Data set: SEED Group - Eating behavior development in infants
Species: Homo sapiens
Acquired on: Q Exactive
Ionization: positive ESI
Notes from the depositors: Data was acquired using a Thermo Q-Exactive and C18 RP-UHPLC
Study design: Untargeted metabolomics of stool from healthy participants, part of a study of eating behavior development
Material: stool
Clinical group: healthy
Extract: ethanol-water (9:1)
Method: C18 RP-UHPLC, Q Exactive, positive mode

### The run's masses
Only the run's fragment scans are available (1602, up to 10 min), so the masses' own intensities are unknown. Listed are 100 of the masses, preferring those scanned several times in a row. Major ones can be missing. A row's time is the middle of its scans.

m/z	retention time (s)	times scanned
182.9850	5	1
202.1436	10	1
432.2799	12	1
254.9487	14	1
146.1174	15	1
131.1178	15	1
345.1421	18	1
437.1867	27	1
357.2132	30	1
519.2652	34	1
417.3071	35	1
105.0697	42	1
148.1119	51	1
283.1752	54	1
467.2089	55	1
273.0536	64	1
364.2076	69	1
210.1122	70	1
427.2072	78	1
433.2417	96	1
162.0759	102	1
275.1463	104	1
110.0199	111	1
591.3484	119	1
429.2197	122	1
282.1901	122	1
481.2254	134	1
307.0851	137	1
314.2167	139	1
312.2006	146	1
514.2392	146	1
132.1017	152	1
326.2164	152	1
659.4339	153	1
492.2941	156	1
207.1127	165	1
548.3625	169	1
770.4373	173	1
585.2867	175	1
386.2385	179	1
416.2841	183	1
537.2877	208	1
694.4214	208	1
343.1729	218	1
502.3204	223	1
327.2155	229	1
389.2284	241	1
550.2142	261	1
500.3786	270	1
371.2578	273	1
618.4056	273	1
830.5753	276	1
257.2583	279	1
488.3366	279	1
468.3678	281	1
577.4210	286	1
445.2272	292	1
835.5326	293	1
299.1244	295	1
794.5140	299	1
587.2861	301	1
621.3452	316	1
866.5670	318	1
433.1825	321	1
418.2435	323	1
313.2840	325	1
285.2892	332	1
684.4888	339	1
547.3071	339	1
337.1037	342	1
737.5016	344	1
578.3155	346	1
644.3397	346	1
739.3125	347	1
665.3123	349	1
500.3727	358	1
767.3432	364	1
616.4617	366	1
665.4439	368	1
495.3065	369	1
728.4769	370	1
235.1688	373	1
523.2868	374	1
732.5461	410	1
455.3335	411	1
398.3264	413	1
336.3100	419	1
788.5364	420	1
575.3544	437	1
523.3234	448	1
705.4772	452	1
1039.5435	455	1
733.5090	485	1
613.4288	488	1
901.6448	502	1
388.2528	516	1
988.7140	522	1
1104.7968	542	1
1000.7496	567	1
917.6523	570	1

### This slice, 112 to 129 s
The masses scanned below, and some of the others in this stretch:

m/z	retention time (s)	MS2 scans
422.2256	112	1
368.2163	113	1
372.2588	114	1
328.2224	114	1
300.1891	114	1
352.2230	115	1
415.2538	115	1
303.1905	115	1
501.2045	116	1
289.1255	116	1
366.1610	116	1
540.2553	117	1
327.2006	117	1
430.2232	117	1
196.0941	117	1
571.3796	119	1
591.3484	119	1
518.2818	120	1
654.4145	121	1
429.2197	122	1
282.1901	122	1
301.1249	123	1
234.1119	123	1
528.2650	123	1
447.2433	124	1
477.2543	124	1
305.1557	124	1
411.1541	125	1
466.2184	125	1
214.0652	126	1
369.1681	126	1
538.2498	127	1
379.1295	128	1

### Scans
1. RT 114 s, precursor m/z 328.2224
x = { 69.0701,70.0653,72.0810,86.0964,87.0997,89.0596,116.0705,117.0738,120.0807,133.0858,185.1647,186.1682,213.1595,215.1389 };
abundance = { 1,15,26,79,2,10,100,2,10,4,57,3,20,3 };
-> Ion C16H30N3O4+, likely [M+H]+ of C16H29N3O4; structure open. Estimated probability 0.99.
Chance of each structure for C16H29N3O4 [M+H]+: 0.10 Ile-Val-Pro, CCC(C)C(N)C(=O)NC(C(=O)N1CCCC1C(=O)O)C(C)C | 0.08 Val-Ile-Pro, CCC(C)C(NC(=O)C(N)C(C)C)C(=O)N1CCCC1C(=O)O | 0.06 Leu-Val-Pro, CC(C)CC(N)C(=O)NC(C(=O)N1CCCC1C(=O)O)C(C)C | 0.04 Val-Leu-Pro, CC(C)CC(NC(=O)C(N)C(C)C)C(=O)N1CCCC1C(=O)O | 0.72 none of these
Peak formulas, by exact mass: 70.0653 = C4H8N+ | 72.0810 = C4H10N+ | 86.0964 = C5H12N+ | 116.0705 = C5H10NO2+ | 120.0807 = C8H10N+ | 185.1647 = C10H21N2O+ | 213.1595 = C11H21N2O2+

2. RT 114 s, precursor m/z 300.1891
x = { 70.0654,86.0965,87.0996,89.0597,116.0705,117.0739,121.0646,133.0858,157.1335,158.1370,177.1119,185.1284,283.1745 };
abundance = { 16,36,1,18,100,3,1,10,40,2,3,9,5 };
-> Fragments with one fitting formula: 157.1335 C8H17N2O+, 116.0705 C5H10NO2+, 89.0597 C4H9O2+, 86.0965 C5H12N+, 70.0654 C4H8N+. Possible markers: 89.0597 (polyethylene glycol unit), 86.0965 (leucine or isoleucine immonium), 70.0654 (proline immonium).

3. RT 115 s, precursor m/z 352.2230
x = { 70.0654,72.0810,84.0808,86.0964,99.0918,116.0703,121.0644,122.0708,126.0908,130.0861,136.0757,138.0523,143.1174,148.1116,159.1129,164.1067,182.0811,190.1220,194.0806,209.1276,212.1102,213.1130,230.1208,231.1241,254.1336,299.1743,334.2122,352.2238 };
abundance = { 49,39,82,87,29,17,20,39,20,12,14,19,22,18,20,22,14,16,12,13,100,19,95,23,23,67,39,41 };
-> Losses from the precursor: H2O to 334.2122. Fragments with one fitting formula: 164.1067 C10H14NO+, 159.1129 C7H15N2O2+, 148.1116 C10H14N+, 136.0757 C8H10NO+, 130.0861 C6H12NO2+, 122.0708 C6H8N3+, 116.0703 C5H10NO2+, 99.0918 C5H11N2+, 86.0964 C5H12N+, 84.0808 C5H10N+, 72.0810 C4H10N+, 70.0654 C4H8N+. Possible markers: 86.0964 (leucine or isoleucine immonium), 84.0808 (lysine or pipecolate immonium), 70.0654 (proline immonium).

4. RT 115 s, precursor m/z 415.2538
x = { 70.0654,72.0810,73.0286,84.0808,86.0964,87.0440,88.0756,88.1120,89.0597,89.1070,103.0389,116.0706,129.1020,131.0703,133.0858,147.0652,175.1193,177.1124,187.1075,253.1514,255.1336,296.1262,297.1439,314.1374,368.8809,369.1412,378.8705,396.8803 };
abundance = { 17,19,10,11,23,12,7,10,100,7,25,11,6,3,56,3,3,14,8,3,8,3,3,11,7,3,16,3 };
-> Fragments with one fitting formula: 129.1020 C6H13N2O+, 116.0706 C5H10NO2+, 103.0389 C4H7O3+, 89.1070 C4H13N2+, 89.0597 C4H9O2+, 88.1120 C5H14N+, 88.0756 C4H10NO+, 87.0440 C4H7O2+, 86.0964 C5H12N+, 84.0808 C5H10N+, 73.0286 C3H5O2+, 72.0810 C4H10N+, 70.0654 C4H8N+. Possible markers: 89.0597 (polyethylene glycol unit), 86.0964 (leucine or isoleucine immonium), 70.0654 (proline immonium). Tentative formulas, best first: C19H35N4O6+, score 0.08.

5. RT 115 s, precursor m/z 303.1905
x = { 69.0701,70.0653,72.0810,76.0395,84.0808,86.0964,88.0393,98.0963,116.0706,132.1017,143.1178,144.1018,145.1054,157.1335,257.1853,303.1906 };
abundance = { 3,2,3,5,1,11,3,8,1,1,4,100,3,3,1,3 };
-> Level 3: related to the [M+H]+ ion of H-Leu-Ile-OH, CCC(C)C(NC(=O)C(N)CC(C)C)C(=O)O, with +C2H2O2 (+58.0055 Da). Formula C14H26N2O5, [M+H]+. The link is tentative.
Peak formulas, by exact mass: 69.0701 = C5H9+ | 70.0653 = C4H8N+ | 72.0810 = C4H10N+ | 84.0808 = C5H10N+ | 86.0964 = C5H12N+ | 116.0706 = C5H10NO2+ | 132.1017 = C6H14NO2+ | 144.1018 = C7H14NO2+ | 257.1853 = C13H25N2O3+ loss of CH2O2 | 303.1906 = C14H27N2O5+ precursor

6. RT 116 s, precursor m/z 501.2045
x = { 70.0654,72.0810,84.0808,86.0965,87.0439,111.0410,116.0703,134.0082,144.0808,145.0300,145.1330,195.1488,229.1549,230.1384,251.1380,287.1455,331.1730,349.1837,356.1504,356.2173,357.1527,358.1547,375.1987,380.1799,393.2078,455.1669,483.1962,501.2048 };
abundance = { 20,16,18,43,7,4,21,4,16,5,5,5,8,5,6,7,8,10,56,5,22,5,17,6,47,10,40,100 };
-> Tentative formulas, best first: C26H33N2O6S+, score 0.76. If C26H33N2O6S+: assigned ions: 483.1962 C26H31N2O5S+, 375.1987 C22H31O3S+, 356.1504 C20H22NO5+, 349.1837 C20H29O3S+, 331.1730 C20H27O2S+, 287.1455 C18H23OS+, 251.1380 C13H19N2O3+, 230.1384 C11H20NO4+, 229.1549 C11H21N2O3+, 195.1488 C11H19N2O+, 145.1330 C7H17N2O+, 144.0808 C10H10N+, 134.0082 C3H4NO5+, 116.0703 C5H10NO2+, 87.0439 C4H7O2+, 86.0965 C5H12N+, 84.0808 C5H10N+, 72.0810 C4H10N+, 70.0654 C4H8N+.

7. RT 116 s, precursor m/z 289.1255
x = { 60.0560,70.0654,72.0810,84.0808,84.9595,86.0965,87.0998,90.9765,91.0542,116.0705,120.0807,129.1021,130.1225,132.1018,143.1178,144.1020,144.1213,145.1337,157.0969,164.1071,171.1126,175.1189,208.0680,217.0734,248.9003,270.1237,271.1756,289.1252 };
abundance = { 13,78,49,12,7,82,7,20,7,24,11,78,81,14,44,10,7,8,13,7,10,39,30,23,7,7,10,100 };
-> Fragments with one fitting formula: 171.1126 C8H15N2O2+, 164.1071 C10H14NO+, 157.0969 C7H13N2O2+, 144.1020 C7H14NO2+, 143.1178 C7H15N2O+, 132.1018 C6H14NO2+, 130.1225 C7H16NO+, 129.1021 C6H13N2O+, 120.0807 C8H10N+, 116.0705 C5H10NO2+, 91.0542 C7H7+, 86.0965 C5H12N+, 84.0808 C5H10N+, 72.0810 C4H10N+, 70.0654 C4H8N+. Possible markers: 86.0965 (leucine or isoleucine immonium), 84.0808 (lysine or pipecolate immonium), 70.0654 (proline immonium).

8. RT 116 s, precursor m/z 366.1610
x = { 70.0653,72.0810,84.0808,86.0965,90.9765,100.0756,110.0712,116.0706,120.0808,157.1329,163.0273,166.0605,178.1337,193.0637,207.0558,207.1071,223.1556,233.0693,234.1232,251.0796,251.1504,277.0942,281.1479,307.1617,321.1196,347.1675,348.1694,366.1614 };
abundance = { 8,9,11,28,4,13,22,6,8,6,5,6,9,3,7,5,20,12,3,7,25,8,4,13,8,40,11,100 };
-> Fragments with one fitting formula: 120.0808 C8H10N+, 116.0706 C5H10NO2+, 110.0712 C5H8N3+, 100.0756 C5H10NO+, 86.0965 C5H12N+, 84.0808 C5H10N+, 72.0810 C4H10N+, 70.0653 C4H8N+. Possible markers: 120.0808 (phenylalanine immonium), 110.0712 (histidine immonium), 86.0965 (leucine or isoleucine immonium).

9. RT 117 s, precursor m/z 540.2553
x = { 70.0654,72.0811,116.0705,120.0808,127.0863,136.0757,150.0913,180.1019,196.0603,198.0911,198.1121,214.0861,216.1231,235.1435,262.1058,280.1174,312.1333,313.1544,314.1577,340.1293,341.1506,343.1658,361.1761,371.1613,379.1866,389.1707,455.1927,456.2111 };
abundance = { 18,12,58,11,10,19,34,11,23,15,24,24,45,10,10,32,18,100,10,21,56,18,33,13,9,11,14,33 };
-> Ion C25H38N3O10+, likely [M+H]+ of C25H37N3O10; structure open. Estimated probability 0.88.
Chance of each structure for C25H37N3O10 [M+H]+: 0.11 CC(C)C(NCC(=O)C(O)C(O)C(O)CO)C(=O)NC(Cc1ccc(O)cc1)C(=O)N1CCCC1C(=O)O (in silico) | 0.06 CC(C)C(NC(=O)C(Cc1ccc(O)cc1)NCC(=O)C(O)C(O)C(O)CO)C(=O)N1CCCC1C(=O)O (in silico) | 0.83 none of these
Peak formulas, by exact mass: 70.0654 = C4H8N+ | 72.0811 = C4H10N+ | 116.0705 = C5H10NO2+ | 120.0808 = C8H10N+ | 127.0863 = C6H11N2O+ | 136.0757 = C8H10NO+ | 150.0913 = C9H12NO+ | 180.1019 = C10H14NO2+ | 196.0603 = C9H10NO4+ | 198.0911 = C13H12NO+ | 198.1121 = C10H16NO3+ | 214.0861 = C13H12NO2+ | 216.1231 = C10H18NO4+ | 235.1435 = C13H19N2O2+ | 280.1174 = C14H18NO5+ | 313.1544 = C18H21N2O3+ | 343.1658 = C19H23N2O4+ | 361.1761 = C19H25N2O5+ | 379.1866 = C19H27N2O6+ | 389.1707 = C20H25N2O6+ | 455.1927 = C22H31O10+ loss of C3H7N3 | 456.2111 = C24H30N3O6+

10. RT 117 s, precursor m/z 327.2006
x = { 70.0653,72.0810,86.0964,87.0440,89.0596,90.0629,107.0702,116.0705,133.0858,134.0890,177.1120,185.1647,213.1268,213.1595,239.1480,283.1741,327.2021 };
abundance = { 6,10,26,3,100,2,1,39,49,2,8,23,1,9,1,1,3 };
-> Fragments with one fitting formula: 116.0705 C5H10NO2+, 89.0596 C4H9O2+, 86.0964 C5H12N+, 72.0810 C4H10N+, 70.0653 C4H8N+. Possible markers: 89.0596 (polyethylene glycol unit), 86.0964 (leucine or isoleucine immonium).

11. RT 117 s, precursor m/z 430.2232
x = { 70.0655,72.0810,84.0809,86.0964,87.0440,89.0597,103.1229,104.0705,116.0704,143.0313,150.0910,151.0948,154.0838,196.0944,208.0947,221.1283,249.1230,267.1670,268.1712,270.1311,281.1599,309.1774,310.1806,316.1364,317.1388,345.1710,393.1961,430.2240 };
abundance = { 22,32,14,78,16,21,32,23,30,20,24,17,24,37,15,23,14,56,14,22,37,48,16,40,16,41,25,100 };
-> Best ion formula, uncertain: C18H34N2NaO8+. The selected precursor is its M+1 isotope peak. Estimated probability 0.67.

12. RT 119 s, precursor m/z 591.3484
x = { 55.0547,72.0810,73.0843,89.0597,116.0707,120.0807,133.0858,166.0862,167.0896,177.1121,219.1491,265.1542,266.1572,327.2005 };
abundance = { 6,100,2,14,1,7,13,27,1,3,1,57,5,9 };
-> Tentative formulas, best first: C28H51N2O11+, score 0.56. If C28H51N2O11+: assigned product ions: 327.2005 C14H31O8+, 265.1542 C14H21N2O3+, 166.0862 C9H12NO2+, 120.0807 C8H10N+, 89.0597 C4H9O2+, 72.0810 C4H10N+, 55.0547 C4H7+.

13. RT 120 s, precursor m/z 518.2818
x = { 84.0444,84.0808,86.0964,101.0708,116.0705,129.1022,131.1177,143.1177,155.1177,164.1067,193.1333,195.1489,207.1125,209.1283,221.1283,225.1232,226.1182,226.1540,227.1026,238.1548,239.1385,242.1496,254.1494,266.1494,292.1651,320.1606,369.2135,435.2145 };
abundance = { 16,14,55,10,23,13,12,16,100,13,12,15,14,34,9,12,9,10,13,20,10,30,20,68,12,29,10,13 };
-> Fragments with one fitting formula: 164.1067 C10H14NO+, 155.1177 C8H15N2O+, 143.1177 C7H15N2O+, 131.1177 C6H15N2O+, 129.1022 C6H13N2O+, 116.0705 C5H10NO2+, 101.0708 C4H9N2O+, 86.0964 C5H12N+, 84.0808 C5H10N+, 84.0444 C4H6NO+. Possible markers: 86.0964 (leucine or isoleucine immonium), 84.0444 (glutamate or glutamine fragment). Tentative formulas, best first: C22H40N5O9+, score 0.15.

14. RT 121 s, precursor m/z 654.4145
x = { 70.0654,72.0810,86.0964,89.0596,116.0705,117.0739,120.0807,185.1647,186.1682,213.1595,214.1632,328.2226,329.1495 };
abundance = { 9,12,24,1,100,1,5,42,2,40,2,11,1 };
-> Fragments with one fitting formula: 116.0705 C5H10NO2+, 86.0964 C5H12N+, 72.0810 C4H10N+, 70.0654 C4H8N+. Possible markers: 86.0964 (leucine or isoleucine immonium).

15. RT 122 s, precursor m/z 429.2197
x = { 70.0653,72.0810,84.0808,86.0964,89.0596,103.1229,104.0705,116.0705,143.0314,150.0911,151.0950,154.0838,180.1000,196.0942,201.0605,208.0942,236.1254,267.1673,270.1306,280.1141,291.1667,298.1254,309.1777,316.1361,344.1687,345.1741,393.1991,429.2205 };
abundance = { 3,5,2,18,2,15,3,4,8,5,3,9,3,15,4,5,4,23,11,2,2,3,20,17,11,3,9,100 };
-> Ion C18H34N2NaO8+, likely [M+Na]+ of C18H34N2O8; structure open. A better scan would help confirm this. Estimated probability 0.90.
Peak formulas, by exact mass: 70.0653 = C4H8N+ | 72.0810 = C4H10N+ | 84.0808 = C5H10N+ | 86.0964 = C5H12N+ | 89.0596 = C4H9O2+ | 103.1229 = C5H15N2+ | 104.0705 = C4H10NO2+ | 116.0705 = C5H10NO2+ | 143.0314 = C4H8NaO4+ | 150.0911 = C9H12NO+ | 154.0838 = C6H13NNaO2+ | 180.1000 = C8H15NNaO2+ | 196.0942 = C8H15NNaO3+ | 201.0605 = C5H13O8+ | 208.0942 = C9H15NNaO3+ | 236.1254 = C11H19NNaO3+ | 267.1673 = C12H24N2NaO3+ | 270.1306 = C11H21NNaO5+ | 291.1667 = C14H24N2NaO3+ | 298.1254 = C12H21NNaO6+ | 309.1777 = C14H26N2NaO4+ | 316.1361 = C12H23NNaO7+ | 344.1687 = C14H27NNaO7+ loss of C4H7NO | 429.2205 = C18H34N2NaO8+ precursor

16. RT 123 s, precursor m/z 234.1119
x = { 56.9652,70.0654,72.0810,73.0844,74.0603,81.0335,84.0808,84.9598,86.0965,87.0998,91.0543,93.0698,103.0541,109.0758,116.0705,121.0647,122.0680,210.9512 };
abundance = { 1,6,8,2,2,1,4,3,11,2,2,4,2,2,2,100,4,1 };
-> Ion C13H16NO3+, likely [M+H]+ of C13H15NO3; structure open. Estimated probability 0.80.
Chance of each structure for C13H15NO3 [M+H]+: 0.22 1-[2-(4-hydroxyphenyl)ethyl]piperidine-2,6-dione, O=C1CCCC(=O)N1CCc1ccc(O)cc1 | 0.78 none of these
Peak formulas, by exact mass: 70.0654 = C4H8N+ | 72.0810 = C4H10N+ | 86.0965 = C5H12N+ | 121.0647 = C8H9O+

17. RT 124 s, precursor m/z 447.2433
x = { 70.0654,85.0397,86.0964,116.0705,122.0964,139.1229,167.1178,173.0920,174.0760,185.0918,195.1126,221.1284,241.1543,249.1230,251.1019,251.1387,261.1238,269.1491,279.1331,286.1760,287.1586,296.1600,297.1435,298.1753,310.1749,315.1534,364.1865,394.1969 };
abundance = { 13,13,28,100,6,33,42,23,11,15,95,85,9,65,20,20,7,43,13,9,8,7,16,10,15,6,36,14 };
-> Best ion formula, uncertain: C19H35N4O8+. A better scan would help confirm this. Estimated probability 0.71.
Peak formulas, by exact mass: 70.0654 = C4H8N+ | 85.0397 = C3H5N2O+ | 86.0964 = C5H12N+ | 116.0705 = C5H10NO2+ | 122.0964 = C8H12N+ | 139.1229 = C8H15N2+ | 167.1178 = C9H15N2O+ | 173.0920 = C7H13N2O3+ | 174.0760 = C7H12NO4+ | 185.0918 = C8H13N2O3+ | 195.1126 = C10H15N2O2+ | 221.1284 = C12H17N2O2+ | 241.1543 = C12H21N2O3+ | 251.1387 = C13H19N2O3+ | 269.1491 = C13H21N2O4+ | 286.1760 = C13H24N3O4+ | 296.1600 = C14H22N3O4+ | 297.1435 = C14H21N2O5+ | 298.1753 = C14H24N3O4+ | 310.1749 = C15H24N3O4+ | 364.1865 = C18H26N3O5+ | 394.1969 = C19H28N3O6+ loss of 2 H2O + NH3

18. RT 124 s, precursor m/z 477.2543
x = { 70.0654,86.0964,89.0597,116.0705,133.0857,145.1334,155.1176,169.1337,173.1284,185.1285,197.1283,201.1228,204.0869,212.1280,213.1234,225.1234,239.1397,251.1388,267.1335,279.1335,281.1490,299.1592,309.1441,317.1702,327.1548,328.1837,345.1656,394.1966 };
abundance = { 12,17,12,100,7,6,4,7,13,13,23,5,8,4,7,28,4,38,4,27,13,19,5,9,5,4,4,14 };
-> Fragments with one fitting formula: 173.1284 C8H17N2O2+, 169.1337 C9H17N2O+, 145.1334 C7H17N2O+, 116.0705 C5H10NO2+, 89.0597 C4H9O2+, 86.0964 C5H12N+, 70.0654 C4H8N+. Possible markers: 86.0964 (leucine or isoleucine immonium). Tentative formulas, best first: C20H37N4O9+, score 0.20.

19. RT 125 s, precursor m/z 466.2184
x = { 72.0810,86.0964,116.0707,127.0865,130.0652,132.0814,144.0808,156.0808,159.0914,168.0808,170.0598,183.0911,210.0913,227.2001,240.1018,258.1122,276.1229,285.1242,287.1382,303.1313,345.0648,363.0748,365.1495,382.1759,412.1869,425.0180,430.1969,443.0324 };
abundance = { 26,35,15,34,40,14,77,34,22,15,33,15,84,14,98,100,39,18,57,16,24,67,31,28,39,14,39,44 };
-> Ion C22H32N3O8+, likely [M+H]+ of C22H31N3O8; structure open. Estimated probability 0.94. Class: Carboxylic acids and derivatives.
Peak formulas, by exact mass: 72.0810 = C4H10N+ | 86.0964 = C5H12N+ | 116.0707 = C5H10NO2+ | 127.0865 = C6H11N2O+ | 130.0652 = C9H8N+ | 132.0814 = C9H10N+ | 144.0808 = C10H10N+ | 156.0808 = C11H10N+ | 159.0914 = C10H11N2+ | 168.0808 = C12H10N+ | 170.0598 = C11H8NO+ | 183.0911 = C12H11N2+ | 210.0913 = C14H12NO+ | 227.2001 = C14H27O2+ | 240.1018 = C15H14NO2+ | 258.1122 = C15H16NO3+ | 276.1229 = C15H18NO4+ | 285.1242 = C16H17N2O3+ | 287.1382 = C16H19N2O3+ | 303.1313 = C13H21NO7+• | 365.1495 = C21H21N2O4+ | 382.1759 = C21H24N3O4+ | 412.1869 = C22H26N3O5+ loss of 3 H2O | 430.1969 = C22H28N3O6+ loss of 2 H2O

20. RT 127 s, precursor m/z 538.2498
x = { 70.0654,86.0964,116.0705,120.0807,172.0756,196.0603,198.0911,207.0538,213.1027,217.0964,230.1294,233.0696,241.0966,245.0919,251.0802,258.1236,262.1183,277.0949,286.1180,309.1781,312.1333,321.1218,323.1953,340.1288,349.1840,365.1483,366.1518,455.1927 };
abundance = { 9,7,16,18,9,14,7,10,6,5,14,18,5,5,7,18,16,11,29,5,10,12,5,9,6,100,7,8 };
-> Fragments with one fitting formula: 120.0807 C8H10N+, 116.0705 C5H10NO2+, 86.0964 C5H12N+, 70.0654 C4H8N+. Possible markers: 120.0807 (phenylalanine immonium).

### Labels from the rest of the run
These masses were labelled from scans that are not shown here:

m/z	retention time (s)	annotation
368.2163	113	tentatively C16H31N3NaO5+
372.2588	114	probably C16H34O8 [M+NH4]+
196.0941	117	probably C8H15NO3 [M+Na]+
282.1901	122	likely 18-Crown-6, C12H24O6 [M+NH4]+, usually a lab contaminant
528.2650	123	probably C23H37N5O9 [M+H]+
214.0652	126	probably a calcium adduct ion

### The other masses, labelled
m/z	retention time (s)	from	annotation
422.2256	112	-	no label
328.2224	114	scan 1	probably C16H29N3O4 [M+H]+
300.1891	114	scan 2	no label
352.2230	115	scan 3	no label
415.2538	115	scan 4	no label
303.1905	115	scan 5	probably C14H26N2O5 [M+H]+
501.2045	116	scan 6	no label
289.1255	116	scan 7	no label
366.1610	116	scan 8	no label
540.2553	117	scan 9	probably C25H37N3O10 [M+H]+
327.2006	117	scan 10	no label
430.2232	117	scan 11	perhaps an isotope peak of C18H34N2NaO8+
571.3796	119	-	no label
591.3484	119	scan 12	no label
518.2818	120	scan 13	no label
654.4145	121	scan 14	no label
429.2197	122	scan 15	probably C18H34N2O8 [M+Na]+
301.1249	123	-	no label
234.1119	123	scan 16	probably C13H15NO3 [M+H]+
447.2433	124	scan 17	tentatively C19H35N4O8+
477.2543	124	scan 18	no label
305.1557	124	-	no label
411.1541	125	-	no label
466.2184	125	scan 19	probably C22H31N3O8 [M+H]+
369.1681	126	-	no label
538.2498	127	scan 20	no label
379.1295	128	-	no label